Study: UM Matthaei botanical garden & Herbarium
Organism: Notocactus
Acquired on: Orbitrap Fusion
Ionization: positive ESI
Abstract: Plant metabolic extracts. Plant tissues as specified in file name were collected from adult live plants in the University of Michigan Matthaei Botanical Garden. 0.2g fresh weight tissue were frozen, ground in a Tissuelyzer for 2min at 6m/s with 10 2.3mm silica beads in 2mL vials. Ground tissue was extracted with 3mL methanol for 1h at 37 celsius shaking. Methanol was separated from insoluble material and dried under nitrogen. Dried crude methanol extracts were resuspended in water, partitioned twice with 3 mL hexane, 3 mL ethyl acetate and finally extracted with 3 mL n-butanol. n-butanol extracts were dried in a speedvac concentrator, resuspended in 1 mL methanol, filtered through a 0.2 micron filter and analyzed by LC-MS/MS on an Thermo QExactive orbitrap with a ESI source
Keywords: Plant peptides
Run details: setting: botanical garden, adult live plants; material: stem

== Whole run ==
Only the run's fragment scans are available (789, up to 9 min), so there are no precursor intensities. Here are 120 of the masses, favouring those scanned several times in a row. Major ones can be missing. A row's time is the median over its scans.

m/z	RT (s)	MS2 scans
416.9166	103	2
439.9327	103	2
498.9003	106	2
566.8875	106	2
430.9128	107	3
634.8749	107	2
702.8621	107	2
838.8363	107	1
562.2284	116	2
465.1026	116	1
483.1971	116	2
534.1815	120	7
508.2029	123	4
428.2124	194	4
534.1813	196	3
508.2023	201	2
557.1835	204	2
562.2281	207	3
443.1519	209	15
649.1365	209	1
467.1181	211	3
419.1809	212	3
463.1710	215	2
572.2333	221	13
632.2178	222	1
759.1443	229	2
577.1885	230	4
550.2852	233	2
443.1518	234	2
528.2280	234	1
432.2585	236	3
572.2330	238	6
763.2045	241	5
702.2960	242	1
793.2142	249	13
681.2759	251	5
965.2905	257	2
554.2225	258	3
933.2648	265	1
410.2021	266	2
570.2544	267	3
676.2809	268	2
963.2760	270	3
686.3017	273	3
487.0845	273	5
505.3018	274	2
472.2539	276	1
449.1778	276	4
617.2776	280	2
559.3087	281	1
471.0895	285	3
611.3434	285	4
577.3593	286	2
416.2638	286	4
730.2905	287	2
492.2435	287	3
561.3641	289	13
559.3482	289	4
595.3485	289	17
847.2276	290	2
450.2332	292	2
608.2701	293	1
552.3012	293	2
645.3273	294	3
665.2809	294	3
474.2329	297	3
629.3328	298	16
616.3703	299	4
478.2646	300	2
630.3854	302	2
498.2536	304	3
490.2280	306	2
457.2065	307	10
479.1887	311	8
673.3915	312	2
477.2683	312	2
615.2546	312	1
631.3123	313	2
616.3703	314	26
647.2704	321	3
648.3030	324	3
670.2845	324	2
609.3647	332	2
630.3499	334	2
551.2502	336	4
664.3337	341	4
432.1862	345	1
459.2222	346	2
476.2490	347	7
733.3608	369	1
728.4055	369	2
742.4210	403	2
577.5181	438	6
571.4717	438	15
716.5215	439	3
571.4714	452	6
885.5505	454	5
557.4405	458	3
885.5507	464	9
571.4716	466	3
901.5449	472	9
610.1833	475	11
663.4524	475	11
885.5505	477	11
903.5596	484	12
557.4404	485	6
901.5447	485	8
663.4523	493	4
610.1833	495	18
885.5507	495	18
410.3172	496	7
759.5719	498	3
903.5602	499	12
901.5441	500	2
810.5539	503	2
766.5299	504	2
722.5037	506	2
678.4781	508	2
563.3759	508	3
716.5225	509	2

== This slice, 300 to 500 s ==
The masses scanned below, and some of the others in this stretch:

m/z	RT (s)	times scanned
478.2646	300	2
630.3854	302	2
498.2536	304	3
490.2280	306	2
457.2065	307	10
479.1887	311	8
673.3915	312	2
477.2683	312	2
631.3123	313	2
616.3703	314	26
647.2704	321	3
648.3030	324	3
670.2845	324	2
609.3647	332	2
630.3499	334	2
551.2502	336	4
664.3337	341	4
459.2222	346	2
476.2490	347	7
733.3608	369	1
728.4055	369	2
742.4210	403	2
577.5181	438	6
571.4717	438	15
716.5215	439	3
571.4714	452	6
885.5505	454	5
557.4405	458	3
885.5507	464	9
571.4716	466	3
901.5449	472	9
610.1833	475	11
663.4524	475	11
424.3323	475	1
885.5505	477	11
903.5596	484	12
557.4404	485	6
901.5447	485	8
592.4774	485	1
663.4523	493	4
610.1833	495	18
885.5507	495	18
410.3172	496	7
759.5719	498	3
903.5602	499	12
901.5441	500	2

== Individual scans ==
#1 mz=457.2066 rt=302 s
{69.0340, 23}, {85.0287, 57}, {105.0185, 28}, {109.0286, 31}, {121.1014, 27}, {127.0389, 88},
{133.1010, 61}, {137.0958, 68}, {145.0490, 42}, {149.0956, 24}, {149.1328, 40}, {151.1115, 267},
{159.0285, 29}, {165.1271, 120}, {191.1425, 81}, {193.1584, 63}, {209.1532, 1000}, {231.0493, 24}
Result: The ion is C22H33O10+. (p = 0.97).
Peak assignments:
  85.0287 C4H5O2+
  127.0389 C6H7O3+
  133.1010 C10H13+
  137.0958 C9H13O+
  145.0490 C6H9O4+
  149.1328 C11H17+
  151.1115 C10H15O+
  165.1271 C11H17O+
  191.1425 C13H19O+
  193.1584 C13H21O+
  209.1532 C13H21O2+

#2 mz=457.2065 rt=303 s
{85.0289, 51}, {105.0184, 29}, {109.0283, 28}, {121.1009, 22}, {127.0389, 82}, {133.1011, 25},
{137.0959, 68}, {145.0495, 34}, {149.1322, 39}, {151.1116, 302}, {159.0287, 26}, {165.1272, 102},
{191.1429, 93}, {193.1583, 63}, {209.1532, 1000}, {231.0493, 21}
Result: The ion is C22H33O10+. (p = 0.99). Class: Fatty Acyls.
Peak assignments:
  85.0289 C4H5O2+
  127.0389 C6H7O3+
  137.0959 C9H13O+
  151.1116 C10H15O+
  165.1272 C11H17O+
  191.1429 C13H19O+
  193.1583 C13H21O+
  209.1532 C13H21O2+

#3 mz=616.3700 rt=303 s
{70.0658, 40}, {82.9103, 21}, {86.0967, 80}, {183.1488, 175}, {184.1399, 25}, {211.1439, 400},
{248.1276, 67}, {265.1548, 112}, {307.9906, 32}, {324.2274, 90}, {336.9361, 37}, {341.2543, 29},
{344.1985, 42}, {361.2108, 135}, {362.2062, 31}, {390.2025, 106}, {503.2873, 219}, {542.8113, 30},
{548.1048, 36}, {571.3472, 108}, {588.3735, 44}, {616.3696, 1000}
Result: Likely formula C32H49N5O7 ([M+H]+, ion C32H50N5O7+). (p = 0.96).
Peak assignments:
  70.0658 C4H8N+
  86.0967 C5H12N+
  183.1488 C10H19N2O+
  211.1439 C11H19N2O2+
  248.1276 C14H18NO3+
  265.1548 C14H21N2O3+
  324.2274 C17H30N3O3+
  341.2543 C17H33N4O3+
  362.2062 C19H28N3O4+
  390.2025 C20H28N3O5+
  503.2873 C26H39N4O6+ (C6H11NO lost)
  571.3472 C31H47N4O6+ (CH3NO lost)
  588.3735 C31H50N5O6+ (CO lost)
  616.3696 C32H50N5O7+ precursor

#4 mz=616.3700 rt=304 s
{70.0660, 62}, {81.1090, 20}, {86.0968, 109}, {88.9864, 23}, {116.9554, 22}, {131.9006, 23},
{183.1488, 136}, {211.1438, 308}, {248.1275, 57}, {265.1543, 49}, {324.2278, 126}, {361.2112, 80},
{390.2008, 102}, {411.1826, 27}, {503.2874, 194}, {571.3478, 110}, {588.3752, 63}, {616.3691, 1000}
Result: Likely formula C32H49N5O7 ([M+H]+, ion C32H50N5O7+). (p = 0.96).
Peak assignments:
  70.0660 C4H8N+
  86.0968 C5H12N+
  88.9864 C2HO4+
  183.1488 C10H19N2O+
  211.1438 C11H19N2O2+
  248.1275 C14H18NO3+
  265.1543 C14H21N2O3+
  324.2278 C17H30N3O3+
  390.2008 C20H28N3O5+
  411.1826 C24H27O6+
  503.2874 C26H39N4O6+ (C6H11NO lost)
  571.3478 C31H47N4O6+ (CH3NO lost)
  588.3752 C31H50N5O6+ (CO lost)
  616.3691 C32H50N5O7+ precursor

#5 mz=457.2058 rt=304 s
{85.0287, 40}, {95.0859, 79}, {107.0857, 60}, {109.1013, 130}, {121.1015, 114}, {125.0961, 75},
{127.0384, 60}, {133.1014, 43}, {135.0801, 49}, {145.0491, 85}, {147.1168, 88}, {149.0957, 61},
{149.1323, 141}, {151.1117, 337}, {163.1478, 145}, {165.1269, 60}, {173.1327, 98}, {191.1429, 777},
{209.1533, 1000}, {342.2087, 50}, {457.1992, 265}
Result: Likely formula C22H32O10 ([M+H]+, ion C22H33O10+). (p = 0.93).
Peak assignments:
  85.0287 C4H5O2+
  95.0859 C7H11+
  107.0857 C8H11+
  109.1013 C8H13+
  121.1015 C9H13+
  125.0961 C8H13O+
  127.0384 C6H7O3+
  133.1014 C10H13+
  135.0801 C9H11O+
  145.0491 C6H9O4+
  147.1168 C11H15+
  149.0957 C10H13O+
  149.1323 C11H17+
  151.1117 C10H15O+
  163.1478 C12H19+
  165.1269 C11H17O+
  173.1327 C13H17+
  191.1429 C13H19O+
  209.1533 C13H21O2+
Structure candidates for C22H32O10 [M+H]+, most likely first:
  CC1=CC(=O)CC(C)(C)C1C=CC(C)OC1OC(COC(=O)CC(=O)O)C(O)C(O)C1O (in silico) (14%)
  other (86%)

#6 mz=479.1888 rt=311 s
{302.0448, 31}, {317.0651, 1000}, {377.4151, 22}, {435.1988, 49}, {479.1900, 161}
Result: Elutes with scan 5, and together they fit one molecule, C22H32O10, as [M+H]+ there and [M+Na]+ here. So this ion is probably C22H32NaO10+.
Peak assignments:
  317.0651 C14H14NaO7+ (C8H18O3 lost)
  435.1988 C21H32NaO8+ (CO2 lost)
  479.1900 C22H32NaO10+ precursor
Structure candidates for C22H32O10 [M+Na]+, most likely first:
  CC1=CC(=O)CC(C)(C)C1C=CC(C)OC1OC(COC(=O)CC(=O)O)C(O)C(O)C1O (in silico) (15%)
  CC(=O)C=CC1C(C)=CC(OC2OC(COC(=O)CC(=O)O)C(O)C(O)C2O)CC1(C)C (in silico) (3%)
  other (82%)

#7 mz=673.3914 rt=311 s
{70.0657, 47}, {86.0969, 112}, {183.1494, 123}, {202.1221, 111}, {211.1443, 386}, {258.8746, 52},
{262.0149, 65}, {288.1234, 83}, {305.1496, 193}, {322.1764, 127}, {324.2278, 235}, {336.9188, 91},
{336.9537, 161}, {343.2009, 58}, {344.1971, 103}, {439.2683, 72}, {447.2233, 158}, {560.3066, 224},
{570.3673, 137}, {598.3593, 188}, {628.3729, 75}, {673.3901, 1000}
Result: Neutral losses: CH3NO to 628.3729, C2H5NO2 to 598.3593. By mass alone: 86.0969 C5H12N+, 70.0657 C4H8N+. Commonly read as 86.0969 (leucine or isoleucine immonium), though other structures fit.

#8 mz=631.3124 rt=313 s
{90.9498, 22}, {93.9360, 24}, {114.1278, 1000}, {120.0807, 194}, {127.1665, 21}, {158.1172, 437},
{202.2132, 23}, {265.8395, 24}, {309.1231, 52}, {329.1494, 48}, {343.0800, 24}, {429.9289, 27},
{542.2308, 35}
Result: Likely formula C35H42N4O7 ([M+H]+, ion C35H43N4O7+). A better scan would help confirm this. (p = 0.71).
Peak assignments:
  114.1278 C7H16N+
  120.0807 C8H10N+
  158.1172 C8H16NO2+
  309.1231 C18H17N2O3+
  329.1494 C18H21N2O4+

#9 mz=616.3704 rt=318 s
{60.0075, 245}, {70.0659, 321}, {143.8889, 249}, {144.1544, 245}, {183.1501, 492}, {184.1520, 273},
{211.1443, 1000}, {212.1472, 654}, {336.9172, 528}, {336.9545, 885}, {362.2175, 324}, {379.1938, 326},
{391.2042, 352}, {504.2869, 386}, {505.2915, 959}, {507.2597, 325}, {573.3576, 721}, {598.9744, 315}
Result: The ion is C32H50N5O7+. A better scan would help confirm this.

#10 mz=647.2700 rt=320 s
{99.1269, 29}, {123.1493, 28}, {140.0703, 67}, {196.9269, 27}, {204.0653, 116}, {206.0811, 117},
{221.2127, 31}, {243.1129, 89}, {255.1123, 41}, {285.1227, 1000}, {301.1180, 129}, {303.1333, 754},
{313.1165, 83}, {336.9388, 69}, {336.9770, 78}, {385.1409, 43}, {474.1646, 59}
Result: The ion is C33H43O13+. A better scan would help confirm this. Much of the strong signal is not assigned to this ion.

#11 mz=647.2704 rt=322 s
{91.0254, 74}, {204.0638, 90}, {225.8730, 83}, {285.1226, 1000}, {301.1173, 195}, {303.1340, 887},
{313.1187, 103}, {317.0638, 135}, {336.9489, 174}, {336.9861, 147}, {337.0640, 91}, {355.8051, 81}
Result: The ion is C33H43O13+. A better scan would help confirm this. Much of the strong signal is not assigned to this ion.

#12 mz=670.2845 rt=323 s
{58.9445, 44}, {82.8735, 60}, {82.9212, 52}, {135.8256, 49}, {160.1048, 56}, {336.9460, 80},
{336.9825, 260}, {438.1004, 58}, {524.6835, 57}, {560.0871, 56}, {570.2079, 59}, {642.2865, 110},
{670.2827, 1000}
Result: The ion is C34H41N5NaO8+. This ion alone may not settle the call.

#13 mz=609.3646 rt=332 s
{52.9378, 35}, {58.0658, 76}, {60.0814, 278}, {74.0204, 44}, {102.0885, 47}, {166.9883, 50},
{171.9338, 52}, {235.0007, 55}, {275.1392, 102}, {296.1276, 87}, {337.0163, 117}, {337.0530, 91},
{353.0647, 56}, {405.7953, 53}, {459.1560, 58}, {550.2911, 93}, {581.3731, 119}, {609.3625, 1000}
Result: The ion is C33H53O10+. A better scan would help confirm this.

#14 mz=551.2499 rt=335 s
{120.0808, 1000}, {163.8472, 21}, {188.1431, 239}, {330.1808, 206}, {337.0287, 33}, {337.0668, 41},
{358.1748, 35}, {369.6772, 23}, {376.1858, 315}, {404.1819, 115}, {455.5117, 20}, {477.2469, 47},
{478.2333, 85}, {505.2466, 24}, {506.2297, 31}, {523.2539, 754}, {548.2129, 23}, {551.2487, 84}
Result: Neutral losses: CO to 523.2539. By mass alone: 120.0808 C8H10N+. Commonly read as 120.0808 (phenylalanine immonium), though other structures fit. Formula candidates: C29H35N4O7+ 0.13.

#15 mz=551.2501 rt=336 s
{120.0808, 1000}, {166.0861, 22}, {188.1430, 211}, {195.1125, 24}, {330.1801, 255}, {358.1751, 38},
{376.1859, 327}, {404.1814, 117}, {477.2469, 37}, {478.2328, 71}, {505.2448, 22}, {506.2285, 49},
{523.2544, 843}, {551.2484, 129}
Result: Neutral losses: CO to 523.2544. By mass alone: 120.0808 C8H10N+. Commonly read as 120.0808 (phenylalanine immonium), though other structures fit. Formula candidates: C29H35N4O7+ 0.16.

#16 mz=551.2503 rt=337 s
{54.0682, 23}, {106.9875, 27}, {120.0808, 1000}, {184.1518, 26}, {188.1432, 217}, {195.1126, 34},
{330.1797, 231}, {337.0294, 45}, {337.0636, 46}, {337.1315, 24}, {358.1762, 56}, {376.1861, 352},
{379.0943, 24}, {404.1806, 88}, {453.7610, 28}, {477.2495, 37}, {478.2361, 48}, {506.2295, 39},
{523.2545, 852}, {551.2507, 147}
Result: Neutral losses: CO to 523.2545. By mass alone: 120.0808 C8H10N+. Commonly read as 120.0808 (phenylalanine immonium), though other structures fit.

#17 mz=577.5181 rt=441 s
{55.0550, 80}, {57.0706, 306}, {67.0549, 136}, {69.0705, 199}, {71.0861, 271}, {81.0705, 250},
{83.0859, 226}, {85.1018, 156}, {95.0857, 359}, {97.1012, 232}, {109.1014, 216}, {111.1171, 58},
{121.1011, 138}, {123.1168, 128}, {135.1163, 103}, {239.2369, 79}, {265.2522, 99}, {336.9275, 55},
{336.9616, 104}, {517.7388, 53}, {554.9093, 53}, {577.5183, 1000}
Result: The ion is C37H69O4+. (p = 1.00). Class: Glycerolipids.
Peak assignments:
  55.0550 C4H7+
  57.0706 C4H9+
  67.0549 C5H7+
  69.0705 C5H9+
  71.0861 C5H11+
  81.0705 C6H9+
  83.0859 C6H11+
  85.1018 C6H13+
  95.0857 C7H11+
  97.1012 C7H13+
  109.1014 C8H13+
  111.1171 C8H15+
  121.1011 C9H13+
  123.1168 C9H15+
  135.1163 C10H15+
  239.2369 C16H31O+
  265.2522 C18H33O+
  577.5183 C37H69O4+ precursor

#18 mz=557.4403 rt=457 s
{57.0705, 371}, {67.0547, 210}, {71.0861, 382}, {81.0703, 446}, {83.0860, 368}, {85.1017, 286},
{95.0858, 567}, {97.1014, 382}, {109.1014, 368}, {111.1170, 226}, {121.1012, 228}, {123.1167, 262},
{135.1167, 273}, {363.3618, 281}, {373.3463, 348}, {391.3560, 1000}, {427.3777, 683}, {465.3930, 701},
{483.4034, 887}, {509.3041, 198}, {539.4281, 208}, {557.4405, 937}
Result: Best ion formula, uncertain: C32H61O7+. (p = 0.56).
Peak assignments:
  57.0705 C4H9+
  67.0547 C5H7+
  71.0861 C5H11+
  81.0703 C6H9+
  83.0860 C6H11+
  85.1017 C6H13+
  95.0858 C7H11+
  97.1014 C7H13+
  109.1014 C8H13+
  111.1170 C8H15+
  121.1012 C9H13+
  123.1167 C9H15+
  135.1167 C10H15+
  363.3618 C25H47O+ (C7H14O6 lost)
  391.3560 C26H47O2+ (C6H14O5 lost)
  427.3777 C26H51O4+ (C6H10O3 lost)
  465.3930 C29H53O4+ (C3H8O3 lost)
  483.4034 C29H55O5+ (C3H6O2 lost)
  557.4405 C32H61O7+ precursor

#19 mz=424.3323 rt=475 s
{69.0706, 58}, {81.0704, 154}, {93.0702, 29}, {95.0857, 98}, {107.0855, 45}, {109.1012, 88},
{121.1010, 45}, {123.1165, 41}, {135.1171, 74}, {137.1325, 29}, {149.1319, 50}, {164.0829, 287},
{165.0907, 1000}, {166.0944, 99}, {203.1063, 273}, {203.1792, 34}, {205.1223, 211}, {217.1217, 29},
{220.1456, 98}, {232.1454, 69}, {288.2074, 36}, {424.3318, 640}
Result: The ion is best explained as C29H44O2+.
Peak assignments:
  69.0706 C5H9+
  81.0704 C6H9+
  95.0857 C7H11+
  107.0855 C8H11+
  109.1012 C8H13+
  121.1010 C9H13+
  123.1165 C9H15+
  135.1171 C10H15+
  149.1319 C11H17+
  164.0829 C10H12O2+•
  165.0907 C10H13O2+
  203.1063 C13H15O2+
  205.1223 C13H17O2+
  424.3318 C29H44O2+ precursor

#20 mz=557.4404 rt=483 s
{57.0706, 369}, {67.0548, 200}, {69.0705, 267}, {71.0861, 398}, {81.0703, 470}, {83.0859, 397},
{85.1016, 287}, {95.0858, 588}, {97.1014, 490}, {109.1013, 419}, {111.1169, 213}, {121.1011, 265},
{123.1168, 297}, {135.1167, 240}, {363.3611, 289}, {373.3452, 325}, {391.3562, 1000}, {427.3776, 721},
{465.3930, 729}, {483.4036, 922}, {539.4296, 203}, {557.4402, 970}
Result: Best ion formula, uncertain: C32H61O7+. (p = 0.56).
Peak assignments:
  57.0706 C4H9+
  67.0548 C5H7+
  69.0705 C5H9+
  71.0861 C5H11+
  81.0703 C6H9+
  83.0859 C6H11+
  85.1016 C6H13+
  95.0858 C7H11+
  97.1014 C7H13+
  109.1013 C8H13+
  111.1169 C8H15+
  121.1011 C9H13+
  123.1168 C9H15+
  135.1167 C10H15+
  363.3611 C25H47O+ (C7H14O6 lost)
  391.3562 C26H47O2+ (C6H14O5 lost)
  427.3776 C26H51O4+ (C6H10O3 lost)
  465.3930 C29H53O4+ (C3H8O3 lost)
  483.4036 C29H55O5+ (C3H6O2 lost)
  539.4296 C32H59O6+ (H2O lost)
  557.4402 C32H61O7+ precursor

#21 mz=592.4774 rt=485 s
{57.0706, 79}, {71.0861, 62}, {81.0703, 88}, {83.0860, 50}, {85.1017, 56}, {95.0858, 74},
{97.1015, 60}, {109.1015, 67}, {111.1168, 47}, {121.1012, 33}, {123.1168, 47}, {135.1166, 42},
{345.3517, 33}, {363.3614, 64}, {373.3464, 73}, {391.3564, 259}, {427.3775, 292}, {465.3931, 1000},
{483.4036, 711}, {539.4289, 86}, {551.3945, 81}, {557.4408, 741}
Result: Likely formula C32H62O8 ([M+NH4]+, ion C32H66NO8+). (p = 0.92). Class: Glycerolipids.
Peak assignments:
  57.0706 C4H9+
  71.0861 C5H11+
  81.0703 C6H9+
  83.0860 C6H11+
  85.1017 C6H13+
  95.0858 C7H11+
  97.1015 C7H13+
  109.1015 C8H13+
  111.1168 C8H15+
  123.1168 C9H15+
  135.1166 C10H15+
  427.3775 C26H51O4+ (C6H15NO4 lost)
  465.3931 C29H53O4+
  483.4036 C29H55O5+
  539.4289 C32H59O6+ (2 H2O + NH3 lost)
  557.4408 C32H61O7+ (H2O + NH3 lost)
Structure candidates for C32H62O8 [M+NH4]+, most likely first:
  bis[(2S)-2,3-dihydroxypropyl] hexacosanedioate, O=C(CCCCCCCCCCCCCCCCCCCCCCCCC(=O)OCC(O)CO)OCC(O)CO (51%)
  O=C(CCCCCCCCCCCCCCCCCCCCCCCCC(=O)OC(CO)CO)OC(CO)CO (in silico) (3%)
  other (46%)

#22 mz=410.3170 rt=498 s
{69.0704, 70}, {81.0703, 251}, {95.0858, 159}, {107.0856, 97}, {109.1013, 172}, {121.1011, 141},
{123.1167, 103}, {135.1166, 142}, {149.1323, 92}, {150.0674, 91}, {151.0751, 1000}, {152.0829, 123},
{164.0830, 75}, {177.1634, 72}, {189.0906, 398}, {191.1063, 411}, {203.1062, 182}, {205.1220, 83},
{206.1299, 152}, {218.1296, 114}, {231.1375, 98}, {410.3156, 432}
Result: Precursor ion composition C28H42O2+; no structure assigned.
Peak assignments:
  69.0704 C5H9+
  81.0703 C6H9+
  95.0858 C7H11+
  107.0856 C8H11+
  109.1013 C8H13+
  121.1011 C9H13+
  123.1167 C9H15+
  135.1166 C10H15+
  149.1323 C11H17+
  151.0751 C9H11O2+
  152.0829 C9H12O2+•
  177.1634 C13H21+
  189.0906 C12H13O2+
  191.1063 C12H15O2+
  203.1062 C13H15O2+
  205.1220 C13H17O2+
  206.1299 C13H18O2+•
  218.1296 C14H18O2+•
  231.1375 C15H19O2+ (C13H23 lost)
  410.3156 C28H42O2+ precursor

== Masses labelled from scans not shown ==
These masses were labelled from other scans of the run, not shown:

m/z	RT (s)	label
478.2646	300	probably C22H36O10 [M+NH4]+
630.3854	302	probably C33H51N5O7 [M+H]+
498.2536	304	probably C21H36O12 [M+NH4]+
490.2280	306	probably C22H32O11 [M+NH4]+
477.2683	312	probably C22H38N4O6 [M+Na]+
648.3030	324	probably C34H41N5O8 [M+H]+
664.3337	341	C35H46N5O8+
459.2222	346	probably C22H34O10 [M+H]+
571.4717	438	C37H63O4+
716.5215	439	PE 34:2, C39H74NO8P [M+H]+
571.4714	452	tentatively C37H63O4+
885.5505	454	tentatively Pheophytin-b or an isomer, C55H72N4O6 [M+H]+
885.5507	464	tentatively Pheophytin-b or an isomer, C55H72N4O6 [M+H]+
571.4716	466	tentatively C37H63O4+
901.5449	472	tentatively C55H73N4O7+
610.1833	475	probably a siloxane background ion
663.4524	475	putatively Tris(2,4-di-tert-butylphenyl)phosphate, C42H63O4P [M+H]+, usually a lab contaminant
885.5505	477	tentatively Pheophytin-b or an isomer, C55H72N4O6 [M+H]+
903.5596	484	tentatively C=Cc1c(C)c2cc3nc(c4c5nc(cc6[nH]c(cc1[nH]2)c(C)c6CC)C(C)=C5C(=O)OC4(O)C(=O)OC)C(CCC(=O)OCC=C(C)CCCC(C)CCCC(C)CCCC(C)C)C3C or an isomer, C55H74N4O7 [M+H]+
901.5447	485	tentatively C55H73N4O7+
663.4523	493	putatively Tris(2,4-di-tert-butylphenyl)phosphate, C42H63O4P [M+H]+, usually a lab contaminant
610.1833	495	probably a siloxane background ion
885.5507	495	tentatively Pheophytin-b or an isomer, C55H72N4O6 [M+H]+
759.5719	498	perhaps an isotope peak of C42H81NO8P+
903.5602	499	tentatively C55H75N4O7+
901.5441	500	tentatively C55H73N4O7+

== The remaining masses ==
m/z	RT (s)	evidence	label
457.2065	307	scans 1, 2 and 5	probably C22H32O10 [M+H]+
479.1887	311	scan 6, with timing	probably [M+Na]+ of the molecule that gives 457.2065 (C22H32O10)
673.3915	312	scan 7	unlabelled
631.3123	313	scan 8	probably C35H42N4O7 [M+H]+
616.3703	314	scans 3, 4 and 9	probably C32H49N5O7 [M+H]+
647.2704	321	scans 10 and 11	probably C33H43O13+ (the spectrum may be mixed)
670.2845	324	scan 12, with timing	probably [M+Na]+ of the molecule that gives 648.3030 (C34H41N5O8)
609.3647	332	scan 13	probably C33H53O10+
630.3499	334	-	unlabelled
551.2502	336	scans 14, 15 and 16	unlabelled
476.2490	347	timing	probably [M+NH4]+ of the molecule that gives 459.2222 (C22H34O10)
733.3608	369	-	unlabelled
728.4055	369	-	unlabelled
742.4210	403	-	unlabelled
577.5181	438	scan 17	C37H69O4+
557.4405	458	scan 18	tentatively C32H61O7+
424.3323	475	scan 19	C29H44O2+
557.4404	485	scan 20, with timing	probably [M+H-H2O]+ of the molecule that gives 592.4774 (C32H62O8)
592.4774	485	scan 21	probably C32H62O8 [M+NH4]+
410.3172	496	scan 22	C28H42O2+

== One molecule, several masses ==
- At 307 s, 2 masses probably come from one molecule, C22H32O10: 457.2065 [M+H]+ and 479.1887 [M+Na]+.
- At 324 s, 2 masses probably come from one molecule, C34H41N5O8: 648.3030 [M+H]+ and 670.2845 [M+Na]+.
- At 346 s, 2 masses probably come from one molecule, C22H34O10: 459.2222 [M+H]+ and 476.2490 [M+NH4]+.
- At 485 s, 2 masses probably come from one molecule, C32H62O8: 592.4774 [M+NH4]+ and 557.4404 [M+H-H2O]+.